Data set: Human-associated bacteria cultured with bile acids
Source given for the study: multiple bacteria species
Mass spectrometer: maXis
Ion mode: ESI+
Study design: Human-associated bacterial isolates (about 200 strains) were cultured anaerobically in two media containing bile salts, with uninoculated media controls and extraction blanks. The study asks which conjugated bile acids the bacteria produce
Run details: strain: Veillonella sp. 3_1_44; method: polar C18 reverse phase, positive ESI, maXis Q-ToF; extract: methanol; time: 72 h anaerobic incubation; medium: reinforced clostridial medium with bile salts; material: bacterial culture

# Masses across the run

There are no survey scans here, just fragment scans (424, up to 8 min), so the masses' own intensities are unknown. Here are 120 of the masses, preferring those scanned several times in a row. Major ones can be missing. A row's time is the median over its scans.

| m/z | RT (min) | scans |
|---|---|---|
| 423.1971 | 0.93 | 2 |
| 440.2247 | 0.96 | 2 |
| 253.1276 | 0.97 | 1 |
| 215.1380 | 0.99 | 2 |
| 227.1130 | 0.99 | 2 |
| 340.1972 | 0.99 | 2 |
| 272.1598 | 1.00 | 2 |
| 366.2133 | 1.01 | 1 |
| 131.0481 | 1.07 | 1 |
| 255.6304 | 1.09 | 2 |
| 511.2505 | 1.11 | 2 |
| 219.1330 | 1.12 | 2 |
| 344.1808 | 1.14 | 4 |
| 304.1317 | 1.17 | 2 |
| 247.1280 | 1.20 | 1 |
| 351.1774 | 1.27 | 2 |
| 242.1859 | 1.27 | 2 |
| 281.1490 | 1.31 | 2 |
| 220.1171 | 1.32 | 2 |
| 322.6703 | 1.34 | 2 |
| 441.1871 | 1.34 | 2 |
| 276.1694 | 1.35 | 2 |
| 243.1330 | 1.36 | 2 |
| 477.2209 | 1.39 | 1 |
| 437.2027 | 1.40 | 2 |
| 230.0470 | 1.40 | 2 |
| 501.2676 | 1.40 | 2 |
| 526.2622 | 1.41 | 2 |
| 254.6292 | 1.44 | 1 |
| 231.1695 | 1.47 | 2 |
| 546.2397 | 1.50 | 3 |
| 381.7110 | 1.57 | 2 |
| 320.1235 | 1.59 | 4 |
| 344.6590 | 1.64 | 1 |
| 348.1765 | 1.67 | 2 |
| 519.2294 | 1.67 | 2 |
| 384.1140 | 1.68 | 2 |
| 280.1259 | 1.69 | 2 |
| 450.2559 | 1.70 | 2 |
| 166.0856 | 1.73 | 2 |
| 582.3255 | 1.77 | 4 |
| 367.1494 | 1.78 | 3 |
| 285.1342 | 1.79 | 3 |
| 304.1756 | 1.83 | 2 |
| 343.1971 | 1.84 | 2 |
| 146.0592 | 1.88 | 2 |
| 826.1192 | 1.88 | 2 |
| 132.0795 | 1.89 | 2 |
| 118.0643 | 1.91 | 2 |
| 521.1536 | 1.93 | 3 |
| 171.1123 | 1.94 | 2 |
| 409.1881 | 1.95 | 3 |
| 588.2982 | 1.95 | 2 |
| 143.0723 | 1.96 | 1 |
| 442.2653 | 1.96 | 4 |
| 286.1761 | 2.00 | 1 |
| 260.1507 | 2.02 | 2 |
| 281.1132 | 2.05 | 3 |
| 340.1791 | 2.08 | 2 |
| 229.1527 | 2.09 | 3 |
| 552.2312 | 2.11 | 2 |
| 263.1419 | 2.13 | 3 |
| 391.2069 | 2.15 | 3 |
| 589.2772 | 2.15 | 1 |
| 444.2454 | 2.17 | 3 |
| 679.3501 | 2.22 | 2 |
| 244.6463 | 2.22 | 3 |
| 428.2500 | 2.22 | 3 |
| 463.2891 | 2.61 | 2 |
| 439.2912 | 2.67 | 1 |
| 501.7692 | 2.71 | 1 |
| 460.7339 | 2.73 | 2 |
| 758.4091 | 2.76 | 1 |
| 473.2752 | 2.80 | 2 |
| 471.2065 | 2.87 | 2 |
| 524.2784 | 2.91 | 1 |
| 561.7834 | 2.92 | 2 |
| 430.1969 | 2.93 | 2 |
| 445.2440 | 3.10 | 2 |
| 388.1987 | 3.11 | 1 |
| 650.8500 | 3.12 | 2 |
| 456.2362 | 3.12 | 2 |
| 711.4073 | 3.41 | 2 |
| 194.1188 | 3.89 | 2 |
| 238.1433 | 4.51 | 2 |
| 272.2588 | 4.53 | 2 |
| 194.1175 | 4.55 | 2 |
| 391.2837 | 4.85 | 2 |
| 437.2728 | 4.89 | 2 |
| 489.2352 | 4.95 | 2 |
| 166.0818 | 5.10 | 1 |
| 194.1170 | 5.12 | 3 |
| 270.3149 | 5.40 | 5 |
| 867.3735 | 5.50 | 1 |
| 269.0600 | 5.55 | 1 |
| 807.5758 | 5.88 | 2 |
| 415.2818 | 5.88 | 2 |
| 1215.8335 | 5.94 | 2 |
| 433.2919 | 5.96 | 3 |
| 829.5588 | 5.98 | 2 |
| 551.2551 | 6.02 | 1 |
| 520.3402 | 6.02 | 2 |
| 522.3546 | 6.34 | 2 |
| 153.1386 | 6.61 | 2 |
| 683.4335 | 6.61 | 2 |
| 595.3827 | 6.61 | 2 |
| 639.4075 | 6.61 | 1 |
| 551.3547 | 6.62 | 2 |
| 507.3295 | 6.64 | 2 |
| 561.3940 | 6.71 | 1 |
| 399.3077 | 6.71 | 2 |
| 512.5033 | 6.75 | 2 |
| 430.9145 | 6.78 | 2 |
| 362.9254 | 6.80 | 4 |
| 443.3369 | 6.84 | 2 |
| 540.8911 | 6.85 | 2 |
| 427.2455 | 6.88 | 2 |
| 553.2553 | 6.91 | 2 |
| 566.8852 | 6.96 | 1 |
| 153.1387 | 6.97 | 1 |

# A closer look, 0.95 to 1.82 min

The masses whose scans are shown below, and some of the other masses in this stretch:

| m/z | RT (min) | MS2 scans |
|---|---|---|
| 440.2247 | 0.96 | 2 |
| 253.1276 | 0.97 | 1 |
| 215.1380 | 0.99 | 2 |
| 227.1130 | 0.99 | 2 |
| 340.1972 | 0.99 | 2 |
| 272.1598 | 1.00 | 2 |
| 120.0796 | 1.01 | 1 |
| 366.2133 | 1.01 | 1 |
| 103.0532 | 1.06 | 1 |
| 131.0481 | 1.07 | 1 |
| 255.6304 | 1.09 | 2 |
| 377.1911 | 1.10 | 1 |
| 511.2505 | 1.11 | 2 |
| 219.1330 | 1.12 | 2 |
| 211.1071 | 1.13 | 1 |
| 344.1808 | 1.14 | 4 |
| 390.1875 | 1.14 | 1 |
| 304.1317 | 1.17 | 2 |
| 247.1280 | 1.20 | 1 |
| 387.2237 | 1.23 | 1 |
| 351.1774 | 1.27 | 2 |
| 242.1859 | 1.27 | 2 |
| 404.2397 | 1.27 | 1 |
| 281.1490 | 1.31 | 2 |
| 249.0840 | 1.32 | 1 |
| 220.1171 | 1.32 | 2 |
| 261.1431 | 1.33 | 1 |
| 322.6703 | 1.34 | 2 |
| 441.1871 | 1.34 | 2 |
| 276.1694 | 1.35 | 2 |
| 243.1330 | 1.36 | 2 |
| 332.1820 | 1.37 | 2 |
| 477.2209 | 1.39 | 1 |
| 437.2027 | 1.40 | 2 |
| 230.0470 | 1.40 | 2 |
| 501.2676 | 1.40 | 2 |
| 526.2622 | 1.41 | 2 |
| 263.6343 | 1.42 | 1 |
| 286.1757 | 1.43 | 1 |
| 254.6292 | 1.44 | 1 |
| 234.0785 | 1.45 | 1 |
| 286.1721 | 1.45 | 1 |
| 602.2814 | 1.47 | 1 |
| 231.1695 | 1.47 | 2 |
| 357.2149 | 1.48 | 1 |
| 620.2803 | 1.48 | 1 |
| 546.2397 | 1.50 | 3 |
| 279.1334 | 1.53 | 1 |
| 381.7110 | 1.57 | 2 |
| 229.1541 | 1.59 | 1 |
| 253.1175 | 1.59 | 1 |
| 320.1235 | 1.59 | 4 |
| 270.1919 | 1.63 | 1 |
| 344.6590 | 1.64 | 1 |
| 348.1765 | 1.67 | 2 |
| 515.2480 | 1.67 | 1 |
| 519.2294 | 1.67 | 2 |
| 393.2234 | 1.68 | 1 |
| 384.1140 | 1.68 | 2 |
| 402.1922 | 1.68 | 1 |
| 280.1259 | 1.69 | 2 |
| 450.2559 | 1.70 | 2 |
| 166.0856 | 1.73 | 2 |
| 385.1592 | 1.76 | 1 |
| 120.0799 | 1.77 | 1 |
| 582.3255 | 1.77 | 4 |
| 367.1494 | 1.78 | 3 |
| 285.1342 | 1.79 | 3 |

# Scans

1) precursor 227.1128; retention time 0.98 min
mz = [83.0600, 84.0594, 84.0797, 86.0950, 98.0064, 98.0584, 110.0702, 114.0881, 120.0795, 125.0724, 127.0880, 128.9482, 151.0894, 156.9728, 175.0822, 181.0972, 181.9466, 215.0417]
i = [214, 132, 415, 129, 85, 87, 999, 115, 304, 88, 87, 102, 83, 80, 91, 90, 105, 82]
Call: Ion formula C9H15N4O3+; adduct and structure open. This scan alone may not settle the call.

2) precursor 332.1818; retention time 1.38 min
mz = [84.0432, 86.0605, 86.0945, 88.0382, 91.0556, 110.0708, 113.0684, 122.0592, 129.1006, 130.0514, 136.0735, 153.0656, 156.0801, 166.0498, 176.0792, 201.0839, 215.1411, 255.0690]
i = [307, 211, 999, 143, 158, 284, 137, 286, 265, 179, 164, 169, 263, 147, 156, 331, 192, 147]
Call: Ion formula probably C14H26N3O6+.

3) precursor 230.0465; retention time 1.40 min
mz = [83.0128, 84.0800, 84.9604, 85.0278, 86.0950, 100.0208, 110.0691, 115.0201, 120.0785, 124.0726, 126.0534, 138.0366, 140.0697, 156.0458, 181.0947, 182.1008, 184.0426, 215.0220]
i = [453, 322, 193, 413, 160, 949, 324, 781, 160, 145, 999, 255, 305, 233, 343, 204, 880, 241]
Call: Neutral losses: C2H2O3 to 156.0458. By mass alone: 85.0278 C4H5O2+, 84.0800 C5H10N+, 83.0128 C4H3O2+.

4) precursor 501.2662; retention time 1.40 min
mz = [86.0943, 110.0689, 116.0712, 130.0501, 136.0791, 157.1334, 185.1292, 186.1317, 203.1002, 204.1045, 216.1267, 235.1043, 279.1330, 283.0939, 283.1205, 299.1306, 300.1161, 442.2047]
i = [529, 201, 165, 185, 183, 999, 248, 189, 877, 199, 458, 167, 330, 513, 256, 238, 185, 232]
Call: Likely formula C21H36N6O8 ([M+H]+, ion C21H37N6O8+). This scan alone may not settle the call.
Assigned peaks:
- 116.0712 C5H10NO2+
- 130.0501 C5H8NO3+
- 157.1334 C8H17N2O+
- 185.1292 C9H17N2O2+
- 216.1267 C13H16N2O+•
- 235.1043 C7H15N4O5+
- 279.1330 C14H19N2O4+
- 283.0939 C12H15N2O6+
- 299.1306 C7H19N6O7+
- 300.1161 C7H18N5O8+
- 442.2047 C19H30N4O8+•
Possible structures for C21H36N6O8 [M+H]+ (probability):
- CC(C)CC(NC(=O)C(C)N)C(=O)NC(CC(N)=O)C(=O)N1CCCC1C(=O)NC(CO)C(=O)O (in silico) (6%)
- CCC(C)C(NC(=O)C(C)N)C(=O)NC(CC(N)=O)C(=O)N1CCCC1C(=O)NC(CO)C(=O)O (in silico) (4%)
- not listed (90%)

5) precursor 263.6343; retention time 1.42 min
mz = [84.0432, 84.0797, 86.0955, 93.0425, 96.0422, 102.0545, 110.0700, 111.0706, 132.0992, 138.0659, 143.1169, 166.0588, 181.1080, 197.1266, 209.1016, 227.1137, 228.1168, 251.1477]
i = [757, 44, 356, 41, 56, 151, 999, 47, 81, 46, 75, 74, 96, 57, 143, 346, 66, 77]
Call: No confident match or formula.

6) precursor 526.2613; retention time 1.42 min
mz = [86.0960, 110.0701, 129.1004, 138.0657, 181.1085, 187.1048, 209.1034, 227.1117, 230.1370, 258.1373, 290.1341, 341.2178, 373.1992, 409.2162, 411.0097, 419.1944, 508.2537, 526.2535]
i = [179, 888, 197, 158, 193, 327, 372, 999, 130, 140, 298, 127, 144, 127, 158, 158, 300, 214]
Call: Likely formula C22H35N7O8 ([M+H]+, ion C22H36N7O8+). Likely class: Polypeptides. This scan alone may not settle the call.
Assigned peaks:
- 86.0960 C5H12N+
- 138.0657 C6H8N3O+
- 181.1085 C8H13N4O+
- 209.1034 C9H13N4O2+
- 227.1117 C8H19O7+
- 230.1370 C7H16N7O2+
- 258.1373 C15H18N2O2+•
- 290.1341 C11H20N3O6+
- 373.1992 C18H25N6O3+
- 419.1944 C20H27N4O6+
- 508.2537 C22H34N7O7+
Possible structures for C22H35N7O8 [M+H]+ (probability):
- CCC(C)C(NC(=O)CNC(=O)C(N)CCC(=O)O)C(=O)NC(Cc1cnc[nH]1)C(=O)NC(C)C(=O)O (in silico) (11%)
- CC(C)CC(NC(=O)CNC(=O)C(N)CCC(=O)O)C(=O)NC(Cc1cnc[nH]1)C(=O)NC(C)C(=O)O (6%)
- not listed (83%)

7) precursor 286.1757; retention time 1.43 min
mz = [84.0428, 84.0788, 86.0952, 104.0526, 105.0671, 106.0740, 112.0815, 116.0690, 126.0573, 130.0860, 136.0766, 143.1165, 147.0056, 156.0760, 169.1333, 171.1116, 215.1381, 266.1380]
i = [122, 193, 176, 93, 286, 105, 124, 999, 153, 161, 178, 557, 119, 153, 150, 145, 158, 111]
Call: Ion formula C13H24N3O4+; adduct and structure open. This scan alone may not settle the call.

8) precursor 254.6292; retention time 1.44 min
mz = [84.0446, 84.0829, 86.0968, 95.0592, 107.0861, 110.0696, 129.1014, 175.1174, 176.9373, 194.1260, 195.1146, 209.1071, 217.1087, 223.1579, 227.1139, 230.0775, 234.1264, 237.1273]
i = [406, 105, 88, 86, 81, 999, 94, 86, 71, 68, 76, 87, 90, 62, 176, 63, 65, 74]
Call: No annotation.

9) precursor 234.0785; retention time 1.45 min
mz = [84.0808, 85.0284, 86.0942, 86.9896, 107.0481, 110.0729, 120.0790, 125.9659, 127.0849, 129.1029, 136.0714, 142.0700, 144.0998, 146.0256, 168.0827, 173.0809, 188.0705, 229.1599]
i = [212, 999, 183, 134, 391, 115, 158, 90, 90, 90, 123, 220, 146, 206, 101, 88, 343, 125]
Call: By mass alone: 85.0284 C4H5O2+, 84.0808 C5H10N+.

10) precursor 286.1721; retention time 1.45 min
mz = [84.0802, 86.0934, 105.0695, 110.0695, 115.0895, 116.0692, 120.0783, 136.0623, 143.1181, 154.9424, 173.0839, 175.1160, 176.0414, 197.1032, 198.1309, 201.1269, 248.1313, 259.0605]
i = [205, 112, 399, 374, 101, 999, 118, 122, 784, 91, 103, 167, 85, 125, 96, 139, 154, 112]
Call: By mass alone: 143.1181 C7H15N2O+, 84.0802 C5H10N+.

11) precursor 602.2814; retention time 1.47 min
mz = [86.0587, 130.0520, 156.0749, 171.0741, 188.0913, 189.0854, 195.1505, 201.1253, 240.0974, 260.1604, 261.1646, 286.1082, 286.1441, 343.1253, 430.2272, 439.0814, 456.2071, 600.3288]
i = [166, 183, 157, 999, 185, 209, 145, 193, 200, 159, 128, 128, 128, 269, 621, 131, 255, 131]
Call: Ion formula probably C24H40N7O11+. This scan alone may not settle the call.
Assigned peaks:
- 130.0520 C8H6N2+•
- 171.0741 C5H9N5O2+•
- 188.0913 C8H14NO4+
- 201.1253 C12H15N3+•
- 240.0974 C10H14N3O4+
- 286.1441 C17H20NO3+

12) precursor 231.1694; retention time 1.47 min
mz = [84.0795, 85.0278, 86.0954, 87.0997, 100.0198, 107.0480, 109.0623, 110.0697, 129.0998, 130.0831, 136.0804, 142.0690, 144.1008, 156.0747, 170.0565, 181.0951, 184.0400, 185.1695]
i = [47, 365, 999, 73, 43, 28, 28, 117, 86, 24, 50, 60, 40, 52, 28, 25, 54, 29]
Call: Ion formula C11H23N2O3+; adduct and structure open. This scan alone may not settle the call.

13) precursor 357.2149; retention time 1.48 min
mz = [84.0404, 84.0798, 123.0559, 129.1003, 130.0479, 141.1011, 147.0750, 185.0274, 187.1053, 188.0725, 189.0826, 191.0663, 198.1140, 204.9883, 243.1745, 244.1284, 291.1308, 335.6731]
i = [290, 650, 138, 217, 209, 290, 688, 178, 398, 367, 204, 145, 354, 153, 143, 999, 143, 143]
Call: Ion formula probably C16H29N4O5+. This scan alone may not settle the call.

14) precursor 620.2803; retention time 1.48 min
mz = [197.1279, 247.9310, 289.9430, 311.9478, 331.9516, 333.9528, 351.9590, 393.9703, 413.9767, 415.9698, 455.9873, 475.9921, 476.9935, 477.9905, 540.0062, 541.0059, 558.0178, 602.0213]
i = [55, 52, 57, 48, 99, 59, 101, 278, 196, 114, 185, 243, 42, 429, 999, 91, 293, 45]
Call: Ion formula probably C25H42N5O13+. This scan alone may not settle the call. Some main peaks are unassigned, so the spectrum may be mixed.

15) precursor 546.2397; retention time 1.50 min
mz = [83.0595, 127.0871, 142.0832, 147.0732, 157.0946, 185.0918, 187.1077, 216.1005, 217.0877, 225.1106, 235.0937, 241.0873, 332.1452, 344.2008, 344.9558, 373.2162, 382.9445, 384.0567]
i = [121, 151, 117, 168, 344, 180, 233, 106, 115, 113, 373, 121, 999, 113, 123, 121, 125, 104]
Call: Ion formula probably C22H36N5O11+. This scan alone may not settle the call.
Assigned peaks:
- 83.0595 C4H7N2+
- 127.0871 C6H11N2O+
- 185.0918 C8H13N2O3+
- 187.1077 C8H15N2O3+
- 217.0877 C16H11N+•
- 225.1106 C10H15N3O3+•
- 235.0937 C8H15N2O6+
- 241.0873 C15H13O3+
- 332.1452 C13H22N3O7+
- 344.2008 C12H30N3O8+

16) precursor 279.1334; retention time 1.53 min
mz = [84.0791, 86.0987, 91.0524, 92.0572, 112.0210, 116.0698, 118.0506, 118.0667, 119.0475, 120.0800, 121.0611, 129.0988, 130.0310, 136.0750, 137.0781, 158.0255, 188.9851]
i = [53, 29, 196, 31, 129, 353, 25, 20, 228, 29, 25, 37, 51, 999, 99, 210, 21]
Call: Likely formula C14H18N2O4 ([M+H]+, ion C14H19N2O4+). This scan alone may not settle the call.
Assigned peaks:
- 116.0698 C5H10NO2+
- 136.0750 C8H10NO+

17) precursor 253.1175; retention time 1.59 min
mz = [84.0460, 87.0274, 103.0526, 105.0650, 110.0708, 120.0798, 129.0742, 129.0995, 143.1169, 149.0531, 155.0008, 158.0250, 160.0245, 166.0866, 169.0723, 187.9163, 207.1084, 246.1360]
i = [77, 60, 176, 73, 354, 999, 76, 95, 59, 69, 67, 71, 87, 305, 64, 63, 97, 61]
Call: Ion formula probably C12H17N2O4+.
Assigned peaks:
- 105.0650 C3H9N2O2+
- 120.0798 C8H10N+
- 166.0866 C9H12NO2+
Possible structures for C12H16N2O4 [M+H]+ (probability):
- Ser-phe, NC(CO)C(=O)NC(Cc1ccccc1)C(=O)O (6%)
- H-Phe-Ser-OH, NC(Cc1ccccc1)C(=O)NC(CO)C(=O)O (4%)
- not listed (90%)

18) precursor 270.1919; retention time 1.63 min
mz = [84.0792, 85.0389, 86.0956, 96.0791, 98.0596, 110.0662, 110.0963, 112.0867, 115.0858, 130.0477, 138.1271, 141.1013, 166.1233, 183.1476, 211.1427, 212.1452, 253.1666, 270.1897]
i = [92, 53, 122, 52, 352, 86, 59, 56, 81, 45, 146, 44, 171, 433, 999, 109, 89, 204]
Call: Tentatively cyclo(L-Leu-Arg), CC(C)CC1NC(=O)C(CCCNC(=N)N)NC1=O or a related isomer (C12H23N5O2, [M+H]+).
Assigned peaks:
- 85.0389 C3H5N2O+
- 86.0956 C5H12N+
- 98.0596 C5H8NO+
- 110.0963 C7H12N+
- 112.0867 C5H10N3+
- 115.0858 C5H11N2O+
- 138.1271 C9H16N+
- 166.1233 C10H16NO+
- 211.1427 C9H17N5O+•
- 253.1666 C12H21N4O2+
- 270.1897 C12H24N5O2+ (precursor)
Possible structures for C12H23N5O2 [M+H]+ (probability):
- cyclo(L-Leu-Arg), CC(C)CC1NC(=O)C(CCCNC(=N)N)NC1=O (44%)
- CCC(C)C1NC(=O)C(CCCNC(=N)N)NC1=O (in silico) (7%)
- not listed (49%)

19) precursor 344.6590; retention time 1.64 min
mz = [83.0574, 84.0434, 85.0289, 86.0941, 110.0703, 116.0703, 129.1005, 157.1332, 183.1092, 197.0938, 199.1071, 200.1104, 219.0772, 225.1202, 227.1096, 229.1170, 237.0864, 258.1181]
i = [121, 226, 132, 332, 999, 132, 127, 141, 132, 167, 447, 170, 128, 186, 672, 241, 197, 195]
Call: By mass alone: 116.0703 C5H10NO2+, 85.0289 C4H5O2+.

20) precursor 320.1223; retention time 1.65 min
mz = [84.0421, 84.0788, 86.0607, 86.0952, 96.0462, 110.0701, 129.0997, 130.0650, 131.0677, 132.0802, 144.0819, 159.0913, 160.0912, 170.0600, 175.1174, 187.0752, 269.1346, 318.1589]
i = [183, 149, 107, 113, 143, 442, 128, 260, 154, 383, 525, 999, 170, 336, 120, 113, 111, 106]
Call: Ion formula C15H18N3O5+; adduct and structure open. This scan alone may not settle the call.

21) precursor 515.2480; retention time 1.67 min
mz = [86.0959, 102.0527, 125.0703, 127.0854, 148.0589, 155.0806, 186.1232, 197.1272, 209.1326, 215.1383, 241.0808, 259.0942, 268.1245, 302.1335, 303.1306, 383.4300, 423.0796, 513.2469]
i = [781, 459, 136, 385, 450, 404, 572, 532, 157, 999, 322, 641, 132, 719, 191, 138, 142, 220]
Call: Ion formula probably C21H35N6O9+.
Assigned peaks:
- 86.0959 C5H12N+
- 125.0703 C6H9N2O+
- 155.0806 C7H11N2O2+
- 186.1232 C8H16N3O2+
- 209.1326 C16H17+
- 215.1383 C10H19N2O3+
- 259.0942 C11H11N6O2+
- 268.1245 C7H18N5O6+
- 302.1335 C12H20N3O6+
- 303.1306 C11H19N4O6+

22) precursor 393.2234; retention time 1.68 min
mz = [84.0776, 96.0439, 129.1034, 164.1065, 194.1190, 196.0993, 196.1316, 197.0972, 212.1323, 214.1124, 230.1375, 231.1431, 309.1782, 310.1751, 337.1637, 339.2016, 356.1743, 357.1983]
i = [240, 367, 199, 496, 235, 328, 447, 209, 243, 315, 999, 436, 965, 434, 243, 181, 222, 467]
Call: Ion formula probably C17H33N2O8+. This scan alone may not settle the call.

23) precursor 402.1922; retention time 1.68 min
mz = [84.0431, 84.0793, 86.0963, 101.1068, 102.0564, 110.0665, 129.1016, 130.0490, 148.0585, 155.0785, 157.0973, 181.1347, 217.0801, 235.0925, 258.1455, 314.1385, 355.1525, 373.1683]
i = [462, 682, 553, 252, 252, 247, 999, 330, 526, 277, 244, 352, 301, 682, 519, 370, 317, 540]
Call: By mass alone: 130.0490 C5H8NO3+, 101.1068 C5H13N2+, 86.0963 C5H12N+.

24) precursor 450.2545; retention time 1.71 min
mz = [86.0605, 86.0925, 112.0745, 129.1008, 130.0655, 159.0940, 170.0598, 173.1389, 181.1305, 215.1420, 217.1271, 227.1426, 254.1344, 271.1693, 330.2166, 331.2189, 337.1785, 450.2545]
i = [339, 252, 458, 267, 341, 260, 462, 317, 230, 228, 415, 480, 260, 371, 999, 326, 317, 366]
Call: By mass alone: 173.1389 C7H17N4O+, 130.0655 C9H8N+, 86.0605 C4H8NO+.

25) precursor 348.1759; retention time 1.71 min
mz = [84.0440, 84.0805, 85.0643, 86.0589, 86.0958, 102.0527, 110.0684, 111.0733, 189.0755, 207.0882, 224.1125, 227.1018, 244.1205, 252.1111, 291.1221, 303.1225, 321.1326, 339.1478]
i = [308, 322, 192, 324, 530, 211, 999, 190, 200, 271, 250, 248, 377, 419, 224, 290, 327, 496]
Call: Ion formula probably C14H26N3O7+. This scan alone may not settle the call.

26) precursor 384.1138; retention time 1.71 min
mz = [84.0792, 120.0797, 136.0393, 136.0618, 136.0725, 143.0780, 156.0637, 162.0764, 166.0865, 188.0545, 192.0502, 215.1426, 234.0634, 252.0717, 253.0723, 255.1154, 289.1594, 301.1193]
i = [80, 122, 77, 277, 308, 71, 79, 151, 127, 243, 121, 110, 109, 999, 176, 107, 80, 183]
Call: [M+H]+ of C14H17N5O8; best candidate, uncertain: S-N6-succinyladenosine, O=C(O)CC(Nc1ncnc2c1ncn2C1OC(CO)C(O)C1O)C(=O)O.
Assigned peaks:
- 136.0393 C7H6NO2+
- 136.0618 C5H6N5+
- 136.0725 C3H10N3O3+
- 166.0865 C9H12NO2+
- 188.0545 C7H10NO5+
- 192.0502 C6H10NO6+
Possible structures for C14H17N5O8 [M+H]+ (probability):
- S-N6-succinyladenosine, O=C(O)CC(Nc1ncnc2c1ncn2C1OC(CO)C(O)C1O)C(=O)O (65%)
- not listed (35%)

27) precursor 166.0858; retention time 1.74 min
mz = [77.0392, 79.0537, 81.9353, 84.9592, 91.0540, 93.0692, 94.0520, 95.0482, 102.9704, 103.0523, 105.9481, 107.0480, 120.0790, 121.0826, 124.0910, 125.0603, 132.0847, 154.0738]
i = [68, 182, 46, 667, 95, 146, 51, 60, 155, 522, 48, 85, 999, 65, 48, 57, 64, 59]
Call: Ion formula C9H12NO2+; adduct and structure open. This scan alone may not settle the call. Some main peaks are unassigned, so the spectrum may be mixed.

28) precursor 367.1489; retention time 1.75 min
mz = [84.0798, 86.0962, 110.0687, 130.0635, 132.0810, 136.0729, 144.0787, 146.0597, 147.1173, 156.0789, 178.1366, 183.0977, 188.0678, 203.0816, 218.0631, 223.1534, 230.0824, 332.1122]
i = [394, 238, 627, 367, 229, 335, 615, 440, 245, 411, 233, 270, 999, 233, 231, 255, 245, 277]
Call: Tentatively 1-beta-D-Glucopyranosyl-L-tryptophan, NC(Cc1cn(C2OC(CO)C(O)C(O)C2O)c2ccccc12)C(=O)O or a related isomer (C17H22N2O7, [M+H]+). This scan alone may not settle the call.
Assigned peaks:
- 84.0798 C5H10N+
- 86.0962 C5H12N+
- 132.0810 C9H10N+
- 146.0597 C9H8NO+
- 147.1173 C11H15+
- 183.0977 C5H15N2O5+
- 203.0816 C11H11N2O2+
- 230.0824 C13H12NO3+
- 332.1122 C17H18NO6+
Possible structures for C17H22N2O7 [M+H]+ (probability):
- 1-beta-D-Glucopyranosyl-L-tryptophan, NC(Cc1cn(C2OC(CO)C(O)C(O)C2O)c2ccccc12)C(=O)O (40%)
- not listed (60%)

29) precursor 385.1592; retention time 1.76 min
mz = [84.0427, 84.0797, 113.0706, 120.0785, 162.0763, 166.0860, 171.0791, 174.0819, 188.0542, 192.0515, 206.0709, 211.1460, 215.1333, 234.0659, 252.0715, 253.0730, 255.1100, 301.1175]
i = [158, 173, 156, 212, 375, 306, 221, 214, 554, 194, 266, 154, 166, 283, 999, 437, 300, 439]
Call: Likely formula C17H24N2O8 ([M+H]+, ion C17H25N2O8+). This scan alone may not settle the call.
Assigned peaks:
- 113.0706 C5H9N2O+
- 162.0763 C6H12NO4+
- 166.0860 C9H12NO2+
- 188.0542 C7H10NO5+
- 252.0715 C8H14NO8+
- 255.1100 C12H17NO5+•
- 301.1175 C16H17N2O4+
Possible structures for C17H24N2O8 [M+H]+ (probability):
- O=C(CNCC(=O)C(O)C(O)C(O)CO)NC(Cc1ccccc1)C(=O)O (in silico) (6%)
- O=C(CNCC1(O)OC(CO)C(O)C1O)NC(Cc1ccccc1)C(=O)O (in silico) (5%)
- not listed (89%)

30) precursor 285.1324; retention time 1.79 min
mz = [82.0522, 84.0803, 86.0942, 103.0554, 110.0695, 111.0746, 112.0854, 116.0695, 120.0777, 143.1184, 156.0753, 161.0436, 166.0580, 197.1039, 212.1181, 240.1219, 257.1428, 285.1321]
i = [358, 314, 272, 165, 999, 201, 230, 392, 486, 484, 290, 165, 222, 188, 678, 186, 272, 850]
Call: Neutral losses: C8H13NO5 to 82.0522. By mass alone: 143.1184 C7H15N2O+, 84.0803 C5H10N+.

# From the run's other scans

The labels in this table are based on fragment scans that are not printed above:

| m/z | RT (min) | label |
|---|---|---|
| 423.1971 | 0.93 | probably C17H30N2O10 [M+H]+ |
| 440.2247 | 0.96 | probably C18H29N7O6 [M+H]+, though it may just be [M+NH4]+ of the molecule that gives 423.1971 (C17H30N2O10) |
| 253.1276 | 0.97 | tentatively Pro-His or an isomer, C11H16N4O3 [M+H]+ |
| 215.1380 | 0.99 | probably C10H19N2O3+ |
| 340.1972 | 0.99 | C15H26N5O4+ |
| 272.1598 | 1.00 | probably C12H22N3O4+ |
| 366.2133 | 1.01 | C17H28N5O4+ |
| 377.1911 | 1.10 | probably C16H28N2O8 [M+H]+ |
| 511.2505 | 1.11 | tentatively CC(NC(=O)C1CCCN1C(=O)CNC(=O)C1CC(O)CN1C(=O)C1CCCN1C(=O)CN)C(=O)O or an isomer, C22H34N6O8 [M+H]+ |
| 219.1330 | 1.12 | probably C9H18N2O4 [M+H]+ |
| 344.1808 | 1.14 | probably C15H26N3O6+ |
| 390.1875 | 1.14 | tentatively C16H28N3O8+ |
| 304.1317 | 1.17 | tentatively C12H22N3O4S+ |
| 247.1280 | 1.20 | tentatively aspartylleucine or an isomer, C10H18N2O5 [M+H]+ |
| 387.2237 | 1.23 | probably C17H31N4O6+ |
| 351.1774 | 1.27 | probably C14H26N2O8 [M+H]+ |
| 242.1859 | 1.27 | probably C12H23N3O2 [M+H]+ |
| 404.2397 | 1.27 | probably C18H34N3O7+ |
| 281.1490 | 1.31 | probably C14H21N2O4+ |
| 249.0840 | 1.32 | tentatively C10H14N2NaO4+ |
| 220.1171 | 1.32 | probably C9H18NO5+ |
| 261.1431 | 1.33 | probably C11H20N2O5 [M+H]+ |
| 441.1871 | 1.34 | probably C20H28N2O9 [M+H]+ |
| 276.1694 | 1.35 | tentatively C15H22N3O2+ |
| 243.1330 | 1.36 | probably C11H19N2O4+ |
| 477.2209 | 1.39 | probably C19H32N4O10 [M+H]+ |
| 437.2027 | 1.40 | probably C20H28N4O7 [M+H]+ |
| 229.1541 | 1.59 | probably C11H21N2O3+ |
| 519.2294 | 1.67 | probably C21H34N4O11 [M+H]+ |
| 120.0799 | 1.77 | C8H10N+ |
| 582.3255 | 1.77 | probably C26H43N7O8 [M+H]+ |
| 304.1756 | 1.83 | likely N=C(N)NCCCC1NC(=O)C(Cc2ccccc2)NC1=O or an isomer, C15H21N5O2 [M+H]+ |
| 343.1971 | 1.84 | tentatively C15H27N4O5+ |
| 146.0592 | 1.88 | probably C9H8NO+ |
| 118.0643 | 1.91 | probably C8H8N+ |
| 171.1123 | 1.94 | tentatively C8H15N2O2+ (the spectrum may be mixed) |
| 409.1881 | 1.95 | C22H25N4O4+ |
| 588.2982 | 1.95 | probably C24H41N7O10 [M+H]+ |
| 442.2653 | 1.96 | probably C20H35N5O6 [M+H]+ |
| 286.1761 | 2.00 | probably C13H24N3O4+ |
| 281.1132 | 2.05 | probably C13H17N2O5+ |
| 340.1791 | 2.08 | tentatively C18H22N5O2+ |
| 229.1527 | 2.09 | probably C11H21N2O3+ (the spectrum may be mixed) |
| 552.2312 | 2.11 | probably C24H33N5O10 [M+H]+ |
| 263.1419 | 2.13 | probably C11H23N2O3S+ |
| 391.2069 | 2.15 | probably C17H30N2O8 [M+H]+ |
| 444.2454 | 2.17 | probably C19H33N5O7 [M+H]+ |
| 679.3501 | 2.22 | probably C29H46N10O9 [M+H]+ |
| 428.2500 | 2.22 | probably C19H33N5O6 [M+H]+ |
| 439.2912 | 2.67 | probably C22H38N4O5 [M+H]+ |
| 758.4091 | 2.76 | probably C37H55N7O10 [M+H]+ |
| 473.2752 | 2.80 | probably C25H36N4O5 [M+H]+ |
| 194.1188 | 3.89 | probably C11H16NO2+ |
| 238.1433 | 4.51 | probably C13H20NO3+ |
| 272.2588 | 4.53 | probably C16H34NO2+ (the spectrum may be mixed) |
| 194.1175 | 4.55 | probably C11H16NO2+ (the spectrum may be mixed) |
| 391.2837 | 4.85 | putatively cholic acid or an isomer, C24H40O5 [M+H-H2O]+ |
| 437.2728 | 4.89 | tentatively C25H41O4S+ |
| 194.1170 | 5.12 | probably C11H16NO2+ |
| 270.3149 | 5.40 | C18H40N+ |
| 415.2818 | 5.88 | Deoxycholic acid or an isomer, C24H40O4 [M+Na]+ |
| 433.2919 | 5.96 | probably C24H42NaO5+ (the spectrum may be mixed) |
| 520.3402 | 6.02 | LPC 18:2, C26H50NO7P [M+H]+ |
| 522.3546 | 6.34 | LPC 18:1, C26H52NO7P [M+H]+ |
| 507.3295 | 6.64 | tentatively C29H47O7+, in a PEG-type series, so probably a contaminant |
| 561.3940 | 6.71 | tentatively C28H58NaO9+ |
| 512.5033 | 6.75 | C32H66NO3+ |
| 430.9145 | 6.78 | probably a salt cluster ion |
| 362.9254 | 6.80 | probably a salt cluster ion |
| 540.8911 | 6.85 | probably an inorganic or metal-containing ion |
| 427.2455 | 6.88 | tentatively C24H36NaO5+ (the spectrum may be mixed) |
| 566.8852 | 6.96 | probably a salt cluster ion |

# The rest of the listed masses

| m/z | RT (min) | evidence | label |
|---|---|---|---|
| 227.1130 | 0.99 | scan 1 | probably C9H15N4O3+ |
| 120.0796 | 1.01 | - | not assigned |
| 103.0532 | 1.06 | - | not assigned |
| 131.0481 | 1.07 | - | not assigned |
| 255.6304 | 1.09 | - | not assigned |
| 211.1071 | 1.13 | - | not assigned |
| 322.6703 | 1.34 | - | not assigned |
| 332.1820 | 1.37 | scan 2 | tentatively C14H26N3O6+ |
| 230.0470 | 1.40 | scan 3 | not assigned |
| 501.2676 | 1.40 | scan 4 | probably C21H36N6O8 [M+H]+ |
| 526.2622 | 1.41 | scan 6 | probably C22H35N7O8 [M+H]+ |
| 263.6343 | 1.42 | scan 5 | not assigned |
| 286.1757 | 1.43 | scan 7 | probably C13H24N3O4+ |
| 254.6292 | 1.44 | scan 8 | not assigned |
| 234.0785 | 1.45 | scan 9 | not assigned |
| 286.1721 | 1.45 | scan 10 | not assigned |
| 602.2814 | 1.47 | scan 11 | tentatively C24H40N7O11+ |
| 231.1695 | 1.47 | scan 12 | probably C11H23N2O3+ |
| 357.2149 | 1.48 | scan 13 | tentatively C16H29N4O5+ |
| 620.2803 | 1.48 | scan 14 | tentatively C25H42N5O13+ (the spectrum may be mixed) |
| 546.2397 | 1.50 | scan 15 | tentatively C22H36N5O11+ |
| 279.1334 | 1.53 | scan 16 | probably C14H18N2O4 [M+H]+ |
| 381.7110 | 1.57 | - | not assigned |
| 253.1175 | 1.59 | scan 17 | tentatively C12H17N2O4+ |
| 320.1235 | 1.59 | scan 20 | probably C15H18N3O5+ |
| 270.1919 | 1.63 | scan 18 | tentatively cyclo(L-Leu-Arg) or an isomer, C12H23N5O2 [M+H]+ |
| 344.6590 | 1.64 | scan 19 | not assigned |
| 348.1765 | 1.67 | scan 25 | tentatively C14H26N3O7+ |
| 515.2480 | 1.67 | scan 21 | tentatively C21H35N6O9+ |
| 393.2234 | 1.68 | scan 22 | tentatively C17H33N2O8+ |
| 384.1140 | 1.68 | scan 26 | tentatively S-N6-succinyladenosine, C14H17N5O8 [M+H]+ |
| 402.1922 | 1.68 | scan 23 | not assigned |
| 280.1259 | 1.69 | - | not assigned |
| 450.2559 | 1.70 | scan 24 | not assigned |
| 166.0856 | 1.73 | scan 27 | probably C9H12NO2+ (the spectrum may be mixed) |
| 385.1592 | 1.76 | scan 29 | probably C17H24N2O8 [M+H]+ |
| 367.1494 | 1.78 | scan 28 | tentatively 1-beta-D-Glucopyranosyl-L-tryptophan or an isomer, C17H22N2O7 [M+H]+ |
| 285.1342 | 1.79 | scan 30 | not assigned |
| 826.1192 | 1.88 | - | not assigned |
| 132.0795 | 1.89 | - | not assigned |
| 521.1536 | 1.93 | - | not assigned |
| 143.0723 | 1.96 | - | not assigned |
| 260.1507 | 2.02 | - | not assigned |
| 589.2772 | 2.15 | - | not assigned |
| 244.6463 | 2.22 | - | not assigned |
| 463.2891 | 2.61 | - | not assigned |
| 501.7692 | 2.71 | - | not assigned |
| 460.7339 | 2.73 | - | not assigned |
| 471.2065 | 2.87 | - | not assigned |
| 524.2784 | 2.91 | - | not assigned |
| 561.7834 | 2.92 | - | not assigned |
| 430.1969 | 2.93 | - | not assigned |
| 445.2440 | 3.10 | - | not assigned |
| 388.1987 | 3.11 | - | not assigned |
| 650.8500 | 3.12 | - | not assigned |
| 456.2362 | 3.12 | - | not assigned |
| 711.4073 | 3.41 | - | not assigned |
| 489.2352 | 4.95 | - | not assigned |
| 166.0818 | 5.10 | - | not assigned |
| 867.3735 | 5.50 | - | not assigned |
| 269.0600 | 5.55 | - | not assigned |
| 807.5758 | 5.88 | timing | probably [2M+Na]+ of the molecule that gives 415.2818 (Deoxycholic acid or an isomer) |
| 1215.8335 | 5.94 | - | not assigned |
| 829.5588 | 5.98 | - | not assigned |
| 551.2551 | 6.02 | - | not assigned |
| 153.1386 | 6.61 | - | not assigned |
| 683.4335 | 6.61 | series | likely an ethoxylated polymer, in a series 44.026 Da apart in neutral mass |
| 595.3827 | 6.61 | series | likely an ethoxylated polymer, in a series 44.026 Da apart in neutral mass |
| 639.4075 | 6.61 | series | likely an ethoxylated polymer, in a series 44.026 Da apart in neutral mass |
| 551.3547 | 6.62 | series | likely an ethoxylated polymer, in a series 44.026 Da apart in neutral mass |
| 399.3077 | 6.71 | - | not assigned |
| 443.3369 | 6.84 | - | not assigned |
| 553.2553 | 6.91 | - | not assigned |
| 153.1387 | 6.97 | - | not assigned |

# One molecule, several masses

- At 5.88 min, 2 masses probably come from one molecule, Deoxycholic acid or an isomer (C24H40O4): 415.2818 [M+Na]+ and 807.5758 [2M+Na]+.